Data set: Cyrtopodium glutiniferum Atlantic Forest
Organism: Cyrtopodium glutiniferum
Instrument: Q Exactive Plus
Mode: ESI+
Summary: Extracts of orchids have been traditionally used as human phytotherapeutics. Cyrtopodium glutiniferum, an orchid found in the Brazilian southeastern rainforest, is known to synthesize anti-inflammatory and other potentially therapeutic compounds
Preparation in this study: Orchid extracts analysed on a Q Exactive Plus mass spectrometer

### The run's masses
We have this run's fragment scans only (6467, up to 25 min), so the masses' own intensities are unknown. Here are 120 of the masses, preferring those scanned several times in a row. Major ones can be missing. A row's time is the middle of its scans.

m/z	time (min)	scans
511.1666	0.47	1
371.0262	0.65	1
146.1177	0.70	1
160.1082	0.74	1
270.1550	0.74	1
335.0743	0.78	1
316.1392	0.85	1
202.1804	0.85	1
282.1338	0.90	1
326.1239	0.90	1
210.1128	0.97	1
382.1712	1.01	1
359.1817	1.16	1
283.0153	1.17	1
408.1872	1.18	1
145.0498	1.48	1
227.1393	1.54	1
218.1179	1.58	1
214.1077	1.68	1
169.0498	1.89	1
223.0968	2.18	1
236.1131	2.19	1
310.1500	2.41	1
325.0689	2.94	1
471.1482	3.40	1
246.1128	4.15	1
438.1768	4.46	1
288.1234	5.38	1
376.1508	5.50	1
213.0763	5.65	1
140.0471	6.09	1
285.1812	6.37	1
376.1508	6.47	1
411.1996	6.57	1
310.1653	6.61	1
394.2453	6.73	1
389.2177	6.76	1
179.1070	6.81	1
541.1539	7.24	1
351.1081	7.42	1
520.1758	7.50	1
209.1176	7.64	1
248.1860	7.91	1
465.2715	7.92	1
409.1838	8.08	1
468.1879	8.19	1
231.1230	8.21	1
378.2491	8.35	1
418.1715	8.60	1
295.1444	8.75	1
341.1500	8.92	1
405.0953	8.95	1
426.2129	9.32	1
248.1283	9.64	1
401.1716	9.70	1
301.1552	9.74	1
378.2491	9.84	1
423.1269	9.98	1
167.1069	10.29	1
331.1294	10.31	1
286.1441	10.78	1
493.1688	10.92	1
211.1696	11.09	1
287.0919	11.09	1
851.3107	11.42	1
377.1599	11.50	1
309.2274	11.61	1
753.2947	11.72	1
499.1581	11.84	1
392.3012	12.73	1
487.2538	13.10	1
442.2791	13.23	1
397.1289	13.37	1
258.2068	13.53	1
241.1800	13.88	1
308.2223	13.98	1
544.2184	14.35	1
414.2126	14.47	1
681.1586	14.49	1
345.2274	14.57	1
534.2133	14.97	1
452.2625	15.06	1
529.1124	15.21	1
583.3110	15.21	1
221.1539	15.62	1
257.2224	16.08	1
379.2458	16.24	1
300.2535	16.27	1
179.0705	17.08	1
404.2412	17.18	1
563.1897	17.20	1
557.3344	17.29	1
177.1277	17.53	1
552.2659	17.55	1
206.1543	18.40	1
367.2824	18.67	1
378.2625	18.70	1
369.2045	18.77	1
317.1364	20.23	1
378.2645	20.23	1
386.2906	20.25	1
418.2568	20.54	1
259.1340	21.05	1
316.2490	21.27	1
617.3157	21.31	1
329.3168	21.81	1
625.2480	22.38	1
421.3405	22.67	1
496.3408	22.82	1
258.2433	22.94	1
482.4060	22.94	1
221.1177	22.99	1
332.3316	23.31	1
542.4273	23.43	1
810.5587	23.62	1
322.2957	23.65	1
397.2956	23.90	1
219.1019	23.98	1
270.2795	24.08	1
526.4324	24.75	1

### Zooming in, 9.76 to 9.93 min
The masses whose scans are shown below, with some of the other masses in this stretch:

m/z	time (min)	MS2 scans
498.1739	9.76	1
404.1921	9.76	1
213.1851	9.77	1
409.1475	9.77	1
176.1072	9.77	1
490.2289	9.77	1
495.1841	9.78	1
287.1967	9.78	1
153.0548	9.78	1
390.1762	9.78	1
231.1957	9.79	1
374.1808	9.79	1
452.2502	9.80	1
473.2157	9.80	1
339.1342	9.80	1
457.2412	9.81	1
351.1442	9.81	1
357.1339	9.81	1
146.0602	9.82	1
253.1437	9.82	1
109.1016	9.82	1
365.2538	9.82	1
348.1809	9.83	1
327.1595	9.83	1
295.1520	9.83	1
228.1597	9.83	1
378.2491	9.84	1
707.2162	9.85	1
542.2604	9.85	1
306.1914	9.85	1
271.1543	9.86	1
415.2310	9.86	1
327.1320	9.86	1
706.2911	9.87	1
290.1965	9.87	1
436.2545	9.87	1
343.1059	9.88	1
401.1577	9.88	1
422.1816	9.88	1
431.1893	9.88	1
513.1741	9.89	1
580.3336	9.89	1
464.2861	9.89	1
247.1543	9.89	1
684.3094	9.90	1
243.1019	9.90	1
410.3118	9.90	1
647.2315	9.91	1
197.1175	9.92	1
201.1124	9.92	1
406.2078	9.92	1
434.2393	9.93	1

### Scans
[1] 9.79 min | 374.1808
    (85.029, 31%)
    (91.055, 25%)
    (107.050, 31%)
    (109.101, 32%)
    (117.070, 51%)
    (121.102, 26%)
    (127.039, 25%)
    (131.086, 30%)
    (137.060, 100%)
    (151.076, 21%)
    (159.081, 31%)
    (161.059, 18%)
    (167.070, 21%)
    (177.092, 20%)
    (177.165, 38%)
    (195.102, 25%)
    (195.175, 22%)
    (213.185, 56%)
Fragments with one fitting formula: 159.081 C11H11O+, 131.086 C10H11+, 127.039 C6H7O3+, 121.102 C9H13+, 117.070 C9H9+, 109.101 C8H13+, 107.050 C7H7O+, 91.055 C7H7+, 85.029 C4H5O2+.

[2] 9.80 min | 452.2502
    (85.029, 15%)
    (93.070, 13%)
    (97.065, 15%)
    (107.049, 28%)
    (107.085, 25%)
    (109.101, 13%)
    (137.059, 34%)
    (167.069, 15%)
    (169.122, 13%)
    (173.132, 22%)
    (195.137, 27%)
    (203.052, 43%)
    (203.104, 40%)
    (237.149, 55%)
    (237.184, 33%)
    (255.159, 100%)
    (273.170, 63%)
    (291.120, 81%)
C20H38NO10+; most likely C20H34O10 as [M+NH4]+. No structure assigned. Confidence 0.87.
Peaks: 273.170 C14H25O5+; 255.159 C14H23O4+; 237.149 C14H21O3+; 169.122 C10H17O2+; 109.101 C8H13+; 107.085 C8H11+; 107.049 C7H7O+; 97.065 C6H9O+; 93.070 C7H9+; 85.029 C4H5O2+

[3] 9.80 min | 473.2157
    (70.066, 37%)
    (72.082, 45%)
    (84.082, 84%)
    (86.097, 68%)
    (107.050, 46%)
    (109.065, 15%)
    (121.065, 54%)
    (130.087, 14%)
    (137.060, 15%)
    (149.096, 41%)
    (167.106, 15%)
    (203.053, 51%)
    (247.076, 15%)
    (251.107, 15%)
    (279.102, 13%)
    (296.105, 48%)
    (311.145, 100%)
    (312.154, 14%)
Fragments with one fitting formula: 149.096 C10H13O+, 130.087 C6H12NO2+, 121.065 C8H9O+, 109.065 C7H9O+, 107.050 C7H7O+, 86.097 C5H12N+, 84.082 C5H10N+, 72.082 C4H10N+, 70.066 C4H8N+.

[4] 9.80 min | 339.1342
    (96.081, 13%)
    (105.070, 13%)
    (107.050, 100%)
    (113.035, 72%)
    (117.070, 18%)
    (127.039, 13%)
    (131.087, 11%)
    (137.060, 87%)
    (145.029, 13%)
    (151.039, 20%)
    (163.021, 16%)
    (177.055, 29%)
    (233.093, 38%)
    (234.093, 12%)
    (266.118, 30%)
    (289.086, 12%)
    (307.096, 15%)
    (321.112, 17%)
Ranked ion formulas (unconfirmed): C19H19N2O4+ 0.62. The first would be C19H18N2O4 as [M+H]+. Assuming C19H19N2O4+: fragment formulas: 234.093 C16H12NO+, 233.093 C12H13N2O3+, 177.055 C10H9O3+, 151.039 C8H7O3+, 145.029 C9H5O2+, 137.060 C8H9O2+, 131.087 C10H11+, 127.039 C6H7O3+, 117.070 C9H9+, 113.035 C4H5N2O2+, 107.050 C7H7O+, 105.070 C8H9+, 96.081 C6H10N+.

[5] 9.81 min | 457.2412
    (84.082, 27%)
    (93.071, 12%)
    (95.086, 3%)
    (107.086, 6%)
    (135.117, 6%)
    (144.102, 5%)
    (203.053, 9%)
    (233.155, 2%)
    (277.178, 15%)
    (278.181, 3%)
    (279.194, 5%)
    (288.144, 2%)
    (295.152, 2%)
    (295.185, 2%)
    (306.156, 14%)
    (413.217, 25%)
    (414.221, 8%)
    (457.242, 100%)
Tentative composition C19H33N6O7+. This spectrum alone may not be enough to confirm it. Confidence 0.56.
Peaks: 457.242 C19H33N6O7+ precursor; 306.156 C13H24NO7+; 295.152 C12H19N6O3+; 277.178 C13H21N6O+; 233.155 C15H21O2+; 144.102 C7H14NO2+; 135.117 C10H15+; 107.086 C8H11+; 95.086 C7H11+; 93.071 C7H9+; 84.082 C5H10N+

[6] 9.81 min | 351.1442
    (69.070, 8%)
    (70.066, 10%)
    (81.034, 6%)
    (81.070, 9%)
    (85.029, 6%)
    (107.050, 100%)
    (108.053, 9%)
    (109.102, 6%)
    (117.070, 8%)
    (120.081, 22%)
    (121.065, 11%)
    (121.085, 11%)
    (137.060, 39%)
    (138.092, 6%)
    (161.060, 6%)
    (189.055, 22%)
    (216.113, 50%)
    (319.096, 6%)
Fragments with one fitting formula: 121.065 C8H9O+, 120.081 C8H10N+, 117.070 C9H9+, 109.102 C8H13+, 107.050 C7H7O+, 85.029 C4H5O2+, 81.070 C6H9+, 81.034 C5H5O+, 70.066 C4H8N+, 69.070 C5H9+.

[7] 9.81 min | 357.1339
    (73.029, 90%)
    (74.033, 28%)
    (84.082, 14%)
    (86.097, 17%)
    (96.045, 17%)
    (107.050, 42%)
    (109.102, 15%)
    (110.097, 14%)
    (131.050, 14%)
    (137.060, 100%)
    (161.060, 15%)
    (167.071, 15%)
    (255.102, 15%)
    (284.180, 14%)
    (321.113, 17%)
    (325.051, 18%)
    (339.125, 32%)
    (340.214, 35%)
Ion C20H21O6+; neutral C20H20O6, RDBE 11; structure open.
Peaks: 339.125 C20H19O5+ loss of H2O; 321.113 C20H17O4+ loss of 2 H2O; 255.102 C16H15O3+; 167.071 C9H11O3+; 161.060 C10H9O2+; 137.060 C8H9O2+; 131.050 C9H7O+; 109.102 C8H13+; 107.050 C7H7O+; 73.029 C3H5O2+

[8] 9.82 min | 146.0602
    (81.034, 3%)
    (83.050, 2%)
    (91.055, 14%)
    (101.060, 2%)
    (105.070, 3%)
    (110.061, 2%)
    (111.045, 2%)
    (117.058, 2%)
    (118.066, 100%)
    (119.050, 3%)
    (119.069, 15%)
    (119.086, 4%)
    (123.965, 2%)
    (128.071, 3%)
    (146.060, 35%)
Ion formula C9H8NO+; adduct and structure open. Confidence 1.00.
Peaks: 146.060 C9H8NO+ precursor; 118.066 C8H8N+ loss of CO; 91.055 C7H7+ loss of C2HNO

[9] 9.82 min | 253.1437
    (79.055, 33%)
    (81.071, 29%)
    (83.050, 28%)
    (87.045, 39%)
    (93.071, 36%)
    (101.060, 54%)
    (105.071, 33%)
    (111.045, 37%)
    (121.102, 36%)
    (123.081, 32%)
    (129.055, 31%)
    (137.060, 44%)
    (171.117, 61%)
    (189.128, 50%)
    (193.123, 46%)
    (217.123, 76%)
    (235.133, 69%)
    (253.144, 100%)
Ion formula C14H21O4+; adduct and structure open. Confidence 1.00.
Peaks: 253.144 C14H21O4+ precursor; 235.133 C14H19O3+ loss of H2O; 217.123 C14H17O2+ loss of 2 H2O; 193.123 C12H17O2+ loss of C2H4O2; 189.128 C13H17O+ loss of CH2O2 + H2O; 171.117 C13H15+; 137.060 C8H9O2+; 129.055 C6H9O3+; 123.081 C8H11O+; 121.102 C9H13+; 111.045 C6H7O2+; 105.071 C8H9+; 101.060 C5H9O2+; 93.071 C7H9+; 87.045 C4H7O2+; 83.050 C5H7O+; 81.071 C6H9+; 79.055 C6H7+

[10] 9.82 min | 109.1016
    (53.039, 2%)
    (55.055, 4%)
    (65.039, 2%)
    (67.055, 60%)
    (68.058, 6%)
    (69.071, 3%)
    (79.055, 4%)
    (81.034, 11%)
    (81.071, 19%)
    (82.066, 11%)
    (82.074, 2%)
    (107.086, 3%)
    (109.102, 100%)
Ion formula C8H13+; adduct and structure open. Confidence 1.00.
Peaks: 109.102 C8H13+ precursor; 81.071 C6H9+ loss of C2H4; 79.055 C6H7+ loss of C2H6; 69.071 C5H9+ loss of C3H4; 67.055 C5H7+ loss of C3H6; 55.055 C4H7+ loss of C4H6

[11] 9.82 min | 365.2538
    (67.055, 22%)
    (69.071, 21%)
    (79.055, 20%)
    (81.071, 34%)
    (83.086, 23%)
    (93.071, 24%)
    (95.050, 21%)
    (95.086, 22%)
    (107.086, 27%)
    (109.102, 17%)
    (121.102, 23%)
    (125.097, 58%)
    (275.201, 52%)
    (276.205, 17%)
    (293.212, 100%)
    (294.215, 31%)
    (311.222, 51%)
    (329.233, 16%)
C18H37O7+; most likely C18H36O7 as [M+H]+. No structure assigned. Confidence 0.99. Likely class: Fatty Acyls.
Peaks: 329.233 C18H33O5+ loss of 2 H2O; 311.222 C18H31O4+ loss of 3 H2O; 293.212 C18H29O3+; 275.201 C18H27O2+; 125.097 C8H13O+; 121.102 C9H13+; 109.102 C8H13+; 107.086 C8H11+; 95.086 C7H11+; 95.050 C6H7O+; 93.071 C7H9+; 83.086 C6H11+; 81.071 C6H9+; 79.055 C6H7+; 69.071 C5H9+; 67.055 C5H7+
Structure candidates for C18H36O7 [M+H]+, most likely first: 0.10 9,10,12,13,18-pentahydroxyoctadecanoic acid, O=C(O)CCCCCCCC(O)C(O)CC(O)C(O)CCCCCO; 0.90 other

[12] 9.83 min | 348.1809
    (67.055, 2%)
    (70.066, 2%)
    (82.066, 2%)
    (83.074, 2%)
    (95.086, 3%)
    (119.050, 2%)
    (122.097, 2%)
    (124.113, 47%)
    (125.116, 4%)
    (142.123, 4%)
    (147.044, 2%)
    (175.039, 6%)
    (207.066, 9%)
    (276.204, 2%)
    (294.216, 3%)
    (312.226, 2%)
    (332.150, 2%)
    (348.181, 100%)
C19H26NO5+; most likely C19H25NO5 as [M+H]+. No structure assigned. Confidence 0.98. Likely class: Cinnamic acids and derivatives.
Peaks: 348.181 C19H26NO5+ precursor; 332.150 C18H22NO5+ loss of CH4; 207.066 C11H11O4+; 175.039 C10H7O3+; 147.044 C9H7O2+; 142.123 C8H16NO+; 124.113 C8H14N+; 122.097 C8H12N+; 119.050 C8H7O+; 95.086 C7H11+; 82.066 C5H8N+; 67.055 C5H7+
Structure candidates for C19H25NO5 [M+H]+, most likely first: 0.16 COc1cc(C=CC(=O)OCC2CCN3CCCC23)cc(OC)c1O (in silico); 0.84 other

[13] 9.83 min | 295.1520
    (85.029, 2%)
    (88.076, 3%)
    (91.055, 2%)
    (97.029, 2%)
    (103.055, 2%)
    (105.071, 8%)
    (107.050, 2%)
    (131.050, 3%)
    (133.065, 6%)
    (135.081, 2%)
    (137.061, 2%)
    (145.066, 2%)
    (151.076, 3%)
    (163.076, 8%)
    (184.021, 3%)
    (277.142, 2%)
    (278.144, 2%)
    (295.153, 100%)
Tentative composition C14H24NaO5+. This ion alone may not settle the call. Confidence 0.87.
Peaks: 295.153 C14H24NaO5+ precursor; 277.142 C14H22NaO4+ loss of H2O; 151.076 C9H11O2+; 145.066 C10H9O+; 137.061 C8H9O2+; 135.081 C9H11O+; 133.065 C9H9O+; 131.050 C9H7O+; 107.050 C7H7O+; 105.071 C8H9+; 103.055 C8H7+; 97.029 C5H5O2+; 91.055 C7H7+; 85.029 C4H5O2+

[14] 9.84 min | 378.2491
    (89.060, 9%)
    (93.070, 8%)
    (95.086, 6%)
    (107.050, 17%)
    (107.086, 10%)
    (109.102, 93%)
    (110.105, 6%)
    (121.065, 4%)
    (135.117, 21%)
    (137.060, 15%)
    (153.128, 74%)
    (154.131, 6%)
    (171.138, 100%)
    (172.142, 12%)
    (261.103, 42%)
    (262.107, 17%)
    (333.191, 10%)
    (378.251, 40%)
Fragments with one fitting formula: 171.138 C10H19O2+, 135.117 C10H15+, 109.102 C8H13+, 107.086 C8H11+, 107.050 C7H7O+, 95.086 C7H11+, 93.070 C7H9+, 89.060 C4H9O2+.

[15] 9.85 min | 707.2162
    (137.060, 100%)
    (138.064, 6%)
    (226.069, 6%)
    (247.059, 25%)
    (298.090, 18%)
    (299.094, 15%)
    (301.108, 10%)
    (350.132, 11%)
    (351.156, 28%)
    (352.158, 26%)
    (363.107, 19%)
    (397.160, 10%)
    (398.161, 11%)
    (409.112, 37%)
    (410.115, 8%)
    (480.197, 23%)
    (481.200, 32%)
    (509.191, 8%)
C31H40NaO17+; most likely C31H40O17 as [M+Na]+. No structure assigned. A better scan would help confirm this. Confidence 0.81.
Peaks: 409.112 C17H22NaO10+; 363.107 C16H20NaO8+; 350.132 C25H18O2+•; 301.108 C17H17O5+; 299.094 C17H15O5+; 247.059 C11H12NaO5+; 137.060 C8H9O2+

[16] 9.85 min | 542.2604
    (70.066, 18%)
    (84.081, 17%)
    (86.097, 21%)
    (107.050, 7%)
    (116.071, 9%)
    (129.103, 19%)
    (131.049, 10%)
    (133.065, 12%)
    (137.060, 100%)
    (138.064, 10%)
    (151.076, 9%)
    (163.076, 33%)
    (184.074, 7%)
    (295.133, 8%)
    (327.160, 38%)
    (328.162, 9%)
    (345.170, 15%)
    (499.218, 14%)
Ion formula C26H40NO11+; adduct and structure open. Confidence 1.00. Likely class: Lignan glycosides.
Peaks: 345.170 C20H25O5+; 163.076 C10H11O2+; 151.076 C9H11O2+; 137.060 C8H9O2+; 133.065 C9H9O+; 131.049 C9H7O+; 107.050 C7H7O+

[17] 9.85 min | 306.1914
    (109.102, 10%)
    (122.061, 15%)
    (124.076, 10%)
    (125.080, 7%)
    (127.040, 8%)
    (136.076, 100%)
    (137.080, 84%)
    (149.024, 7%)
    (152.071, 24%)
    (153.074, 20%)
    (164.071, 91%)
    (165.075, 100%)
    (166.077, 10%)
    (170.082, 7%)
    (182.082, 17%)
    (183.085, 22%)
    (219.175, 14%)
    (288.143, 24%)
Tentative composition C14H28NO6+.

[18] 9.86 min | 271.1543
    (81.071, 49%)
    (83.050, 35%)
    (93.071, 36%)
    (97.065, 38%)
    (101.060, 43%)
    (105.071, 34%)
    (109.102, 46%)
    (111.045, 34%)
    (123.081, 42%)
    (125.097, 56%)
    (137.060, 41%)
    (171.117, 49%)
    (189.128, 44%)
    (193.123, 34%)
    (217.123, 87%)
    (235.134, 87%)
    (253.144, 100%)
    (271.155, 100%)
Losses from the precursor: H2O to 253.144, 2 H2O to 235.134, 3 H2O to 217.123, C6H10O4 to 125.097. Fragments with one fitting formula: 125.097 C8H13O+, 123.081 C8H11O+, 111.045 C6H7O2+, 109.102 C8H13+, 105.071 C8H9+, 101.060 C5H9O2+, 97.065 C6H9O+, 93.071 C7H9+, 83.050 C5H7O+, 81.071 C6H9+.

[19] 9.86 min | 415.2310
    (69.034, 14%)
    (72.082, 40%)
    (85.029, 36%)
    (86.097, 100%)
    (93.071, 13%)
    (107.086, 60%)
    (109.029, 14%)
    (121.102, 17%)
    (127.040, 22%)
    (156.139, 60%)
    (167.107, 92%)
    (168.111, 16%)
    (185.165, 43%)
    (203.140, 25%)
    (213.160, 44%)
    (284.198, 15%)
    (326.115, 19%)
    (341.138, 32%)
Fragments with one fitting formula: 156.139 C9H18NO+, 127.040 C6H7O3+, 121.102 C9H13+, 109.029 C6H5O2+, 107.086 C8H11+, 93.071 C7H9+, 86.097 C5H12N+, 85.029 C4H5O2+, 72.082 C4H10N+.

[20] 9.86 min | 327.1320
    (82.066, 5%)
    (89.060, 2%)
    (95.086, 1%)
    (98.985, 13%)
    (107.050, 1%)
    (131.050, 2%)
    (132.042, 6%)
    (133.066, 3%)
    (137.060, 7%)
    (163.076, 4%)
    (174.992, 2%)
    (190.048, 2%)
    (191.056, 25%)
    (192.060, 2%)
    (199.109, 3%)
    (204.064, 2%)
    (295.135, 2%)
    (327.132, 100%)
Tentative composition C16H20N2NaO4+. Confidence 0.65.
Peaks: 327.132 C16H20N2NaO4+ precursor; 204.064 C9H11NNaO3+; 199.109 C9H15N2O3+; 191.056 C8H10NNaO3+•; 190.048 C8H9NNaO3+; 163.076 C10H11O2+; 137.060 C8H9O2+; 133.066 C9H9O+; 132.042 C6H7NNaO+; 131.050 C9H7O+; 107.050 C7H7O+; 95.086 C7H11+; 82.066 C5H8N+
Structure candidates for C16H20N2O4 [M+Na]+, most likely first: 0.22 Tomaymycin, CC=C1CC2C(OC)Nc3cc(O)c(OC)cc3C(=O)N2C1; 0.78 other

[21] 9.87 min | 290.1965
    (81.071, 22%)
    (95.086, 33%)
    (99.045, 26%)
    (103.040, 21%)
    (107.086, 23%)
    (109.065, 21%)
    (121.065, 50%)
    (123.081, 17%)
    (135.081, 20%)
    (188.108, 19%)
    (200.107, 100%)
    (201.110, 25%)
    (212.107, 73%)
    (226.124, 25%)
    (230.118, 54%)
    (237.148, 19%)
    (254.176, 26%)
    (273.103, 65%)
Losses from the precursor: 2 H2O to 254.176. Fragments with one fitting formula: 103.040 C4H7O3+, 99.045 C5H7O2+, 95.086 C7H11+, 81.071 C6H9+.

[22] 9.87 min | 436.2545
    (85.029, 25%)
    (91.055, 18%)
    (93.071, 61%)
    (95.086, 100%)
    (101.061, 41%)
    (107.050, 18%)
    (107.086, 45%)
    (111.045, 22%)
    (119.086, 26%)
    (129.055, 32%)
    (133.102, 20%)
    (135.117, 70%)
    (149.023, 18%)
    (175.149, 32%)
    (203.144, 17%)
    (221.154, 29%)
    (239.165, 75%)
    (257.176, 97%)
C20H38NO9+; most likely C20H34O9 as [M+NH4]+. No structure assigned. Confidence 0.95.
Peaks: 257.176 C14H25O4+; 239.165 C14H23O3+; 221.154 C14H21O2+; 203.144 C14H19O+; 175.149 C13H19+; 149.023 C8H5O3+; 135.117 C10H15+; 133.102 C10H13+; 129.055 C6H9O3+; 119.086 C9H11+; 111.045 C6H7O2+; 107.086 C8H11+; 107.050 C7H7O+; 101.061 C5H9O2+; 95.086 C7H11+; 93.071 C7H9+; 91.055 C7H7+; 85.029 C4H5O2+

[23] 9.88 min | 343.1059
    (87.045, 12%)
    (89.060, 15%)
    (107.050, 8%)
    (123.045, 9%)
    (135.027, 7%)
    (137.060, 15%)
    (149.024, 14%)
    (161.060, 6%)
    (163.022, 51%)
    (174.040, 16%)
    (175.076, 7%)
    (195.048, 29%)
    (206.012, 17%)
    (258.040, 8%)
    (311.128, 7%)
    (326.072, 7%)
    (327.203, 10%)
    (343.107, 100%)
Fragments with one fitting formula: 149.024 C8H5O3+, 123.045 C7H7O2+, 107.050 C7H7O+, 89.060 C4H9O2+, 87.045 C4H7O2+.

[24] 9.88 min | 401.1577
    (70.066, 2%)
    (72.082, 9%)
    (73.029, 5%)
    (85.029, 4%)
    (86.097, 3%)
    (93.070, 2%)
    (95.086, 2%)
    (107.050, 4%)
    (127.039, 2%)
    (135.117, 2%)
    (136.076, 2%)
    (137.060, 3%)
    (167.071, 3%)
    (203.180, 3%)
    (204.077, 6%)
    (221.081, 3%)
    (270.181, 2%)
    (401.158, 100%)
Fragments with one fitting formula: 136.076 C8H10NO+, 127.039 C6H7O3+, 107.050 C7H7O+, 95.086 C7H11+, 93.070 C7H9+, 86.097 C5H12N+, 85.029 C4H5O2+, 72.082 C4H10N+, 70.066 C4H8N+.

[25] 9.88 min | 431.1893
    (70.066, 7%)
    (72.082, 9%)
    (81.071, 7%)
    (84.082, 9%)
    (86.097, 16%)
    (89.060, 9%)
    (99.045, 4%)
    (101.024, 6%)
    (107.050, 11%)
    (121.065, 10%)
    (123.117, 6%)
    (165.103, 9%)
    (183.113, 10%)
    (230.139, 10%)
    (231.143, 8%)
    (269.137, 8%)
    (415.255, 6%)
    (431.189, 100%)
Losses from the precursor: C6H10O5 to 269.137. Fragments with one fitting formula: 165.103 C9H13N2O+, 123.117 C9H15+, 121.065 C8H9O+, 107.050 C7H7O+, 101.024 C4H5O3+, 99.045 C5H7O2+, 89.060 C4H9O2+, 86.097 C5H12N+, 84.082 C5H10N+, 81.071 C6H9+, 72.082 C4H10N+. Ranked ion formulas (unconfirmed): C16H27N6O8+ 0.22.

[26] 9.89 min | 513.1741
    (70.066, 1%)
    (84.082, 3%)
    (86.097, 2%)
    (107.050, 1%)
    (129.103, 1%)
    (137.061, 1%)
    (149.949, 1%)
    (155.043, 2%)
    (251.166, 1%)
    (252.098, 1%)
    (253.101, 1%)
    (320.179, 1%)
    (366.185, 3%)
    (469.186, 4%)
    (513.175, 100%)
Losses from the precursor: CO2 to 469.186. Fragments with one fitting formula: 137.061 C8H9O2+, 129.103 C6H13N2O+, 107.050 C7H7O+, 86.097 C5H12N+, 70.066 C4H8N+.

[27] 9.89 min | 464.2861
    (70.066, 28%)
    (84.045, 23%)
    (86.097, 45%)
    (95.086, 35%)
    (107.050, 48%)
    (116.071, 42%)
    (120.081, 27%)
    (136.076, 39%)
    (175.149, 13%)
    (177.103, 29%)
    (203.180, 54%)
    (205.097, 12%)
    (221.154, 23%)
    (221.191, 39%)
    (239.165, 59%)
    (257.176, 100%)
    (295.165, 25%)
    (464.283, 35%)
Fragments with one fitting formula: 120.081 C8H10N+, 116.071 C5H10NO2+, 107.050 C7H7O+, 95.086 C7H11+, 84.045 C4H6NO+, 70.066 C4H8N+.

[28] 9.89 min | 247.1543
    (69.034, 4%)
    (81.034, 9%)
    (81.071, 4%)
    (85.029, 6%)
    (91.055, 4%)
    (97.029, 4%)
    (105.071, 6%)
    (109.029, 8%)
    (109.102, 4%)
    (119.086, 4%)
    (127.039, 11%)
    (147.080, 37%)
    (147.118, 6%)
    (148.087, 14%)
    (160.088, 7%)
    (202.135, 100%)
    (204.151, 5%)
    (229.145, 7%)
Losses from the precursor: CH3NO to 202.135. Fragments with one fitting formula: 160.088 C9H10N3+, 148.087 C8H10N3+, 85.029 C4H5O2+.

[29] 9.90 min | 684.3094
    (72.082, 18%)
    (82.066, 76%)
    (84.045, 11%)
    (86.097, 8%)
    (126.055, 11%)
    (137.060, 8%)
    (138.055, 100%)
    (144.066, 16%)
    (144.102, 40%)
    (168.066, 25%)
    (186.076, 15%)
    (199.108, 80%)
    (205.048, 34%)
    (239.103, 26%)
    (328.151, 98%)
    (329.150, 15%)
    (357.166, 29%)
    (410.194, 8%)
Fragments with one fitting formula: 168.066 C8H10NO3+, 144.102 C7H14NO2+, 144.066 C6H10NO3+, 138.055 C7H8NO2+, 126.055 C6H8NO2+, 86.097 C5H12N+, 84.045 C4H6NO+, 82.066 C5H8N+, 72.082 C4H10N+.

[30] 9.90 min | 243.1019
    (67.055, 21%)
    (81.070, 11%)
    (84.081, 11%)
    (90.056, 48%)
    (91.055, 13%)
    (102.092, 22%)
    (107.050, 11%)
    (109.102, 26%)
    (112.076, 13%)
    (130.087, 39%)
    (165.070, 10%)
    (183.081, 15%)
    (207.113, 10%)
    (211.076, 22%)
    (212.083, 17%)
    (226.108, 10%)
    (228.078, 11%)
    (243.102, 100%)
Losses from the precursor: CH4O to 211.076, C2H4O2 to 183.081. Fragments with one fitting formula: 112.076 C6H10NO+, 109.102 C8H13+, 107.050 C7H7O+, 102.092 C5H12NO+, 91.055 C7H7+, 90.056 C3H8NO2+, 84.081 C5H10N+, 81.070 C6H9+, 67.055 C5H7+.

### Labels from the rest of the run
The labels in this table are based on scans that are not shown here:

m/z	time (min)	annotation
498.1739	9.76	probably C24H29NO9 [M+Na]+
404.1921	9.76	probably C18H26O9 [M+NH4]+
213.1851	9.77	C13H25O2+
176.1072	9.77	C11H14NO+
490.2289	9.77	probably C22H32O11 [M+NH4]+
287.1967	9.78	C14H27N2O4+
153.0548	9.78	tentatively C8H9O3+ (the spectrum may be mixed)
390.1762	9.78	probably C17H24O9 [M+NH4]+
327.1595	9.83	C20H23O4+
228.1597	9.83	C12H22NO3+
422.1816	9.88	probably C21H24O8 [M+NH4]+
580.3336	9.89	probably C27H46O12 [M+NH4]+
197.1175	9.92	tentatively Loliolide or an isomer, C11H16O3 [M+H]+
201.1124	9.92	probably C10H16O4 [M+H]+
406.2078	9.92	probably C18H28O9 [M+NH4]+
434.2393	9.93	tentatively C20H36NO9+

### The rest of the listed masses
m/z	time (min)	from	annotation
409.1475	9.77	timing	probably [M+Na]+ of the molecule that gives 404.1921 (C18H26O9)
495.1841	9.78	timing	probably [M+Na]+ of the molecule that gives 490.2289 (C22H32O11)
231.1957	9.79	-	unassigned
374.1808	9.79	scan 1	unassigned
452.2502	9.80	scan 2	probably C20H34O10 [M+NH4]+
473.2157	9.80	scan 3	unassigned
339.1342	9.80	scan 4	unassigned
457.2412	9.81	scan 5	tentatively C19H33N6O7+
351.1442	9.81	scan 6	unassigned
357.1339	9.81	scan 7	C20H21O6+
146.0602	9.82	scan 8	C9H8NO+
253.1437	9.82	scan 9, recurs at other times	C14H21O4+ (perhaps background, or a peak's tail)
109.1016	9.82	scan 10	C8H13+
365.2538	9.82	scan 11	probably C18H36O7 [M+H]+
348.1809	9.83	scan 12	probably C19H25NO5 [M+H]+
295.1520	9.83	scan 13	tentatively C14H24NaO5+
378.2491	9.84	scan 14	unassigned
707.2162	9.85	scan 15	probably C31H40O17 [M+Na]+
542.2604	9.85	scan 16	C26H40NO11+
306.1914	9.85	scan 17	tentatively C14H28NO6+
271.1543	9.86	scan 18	unassigned
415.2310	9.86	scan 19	unassigned
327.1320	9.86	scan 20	tentatively C16H20N2NaO4+
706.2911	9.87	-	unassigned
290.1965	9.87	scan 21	unassigned
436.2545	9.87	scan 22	probably C20H34O9 [M+NH4]+
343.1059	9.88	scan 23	unassigned
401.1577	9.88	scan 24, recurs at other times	unassigned (perhaps background, or a peak's tail)
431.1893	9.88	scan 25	unassigned
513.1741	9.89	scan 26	unassigned
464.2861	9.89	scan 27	unassigned
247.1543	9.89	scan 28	unassigned
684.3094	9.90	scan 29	unassigned
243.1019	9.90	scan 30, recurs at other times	unassigned (perhaps background, or a peak's tail)
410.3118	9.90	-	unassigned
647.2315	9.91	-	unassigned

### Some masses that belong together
- At 9.76 min, 2 masses probably come from one molecule, C18H26O9: 404.1921 [M+NH4]+ and 409.1475 [M+Na]+.
- At 9.77 min, 2 masses probably come from one molecule, C22H32O11: 490.2289 [M+NH4]+ and 495.1841 [M+Na]+.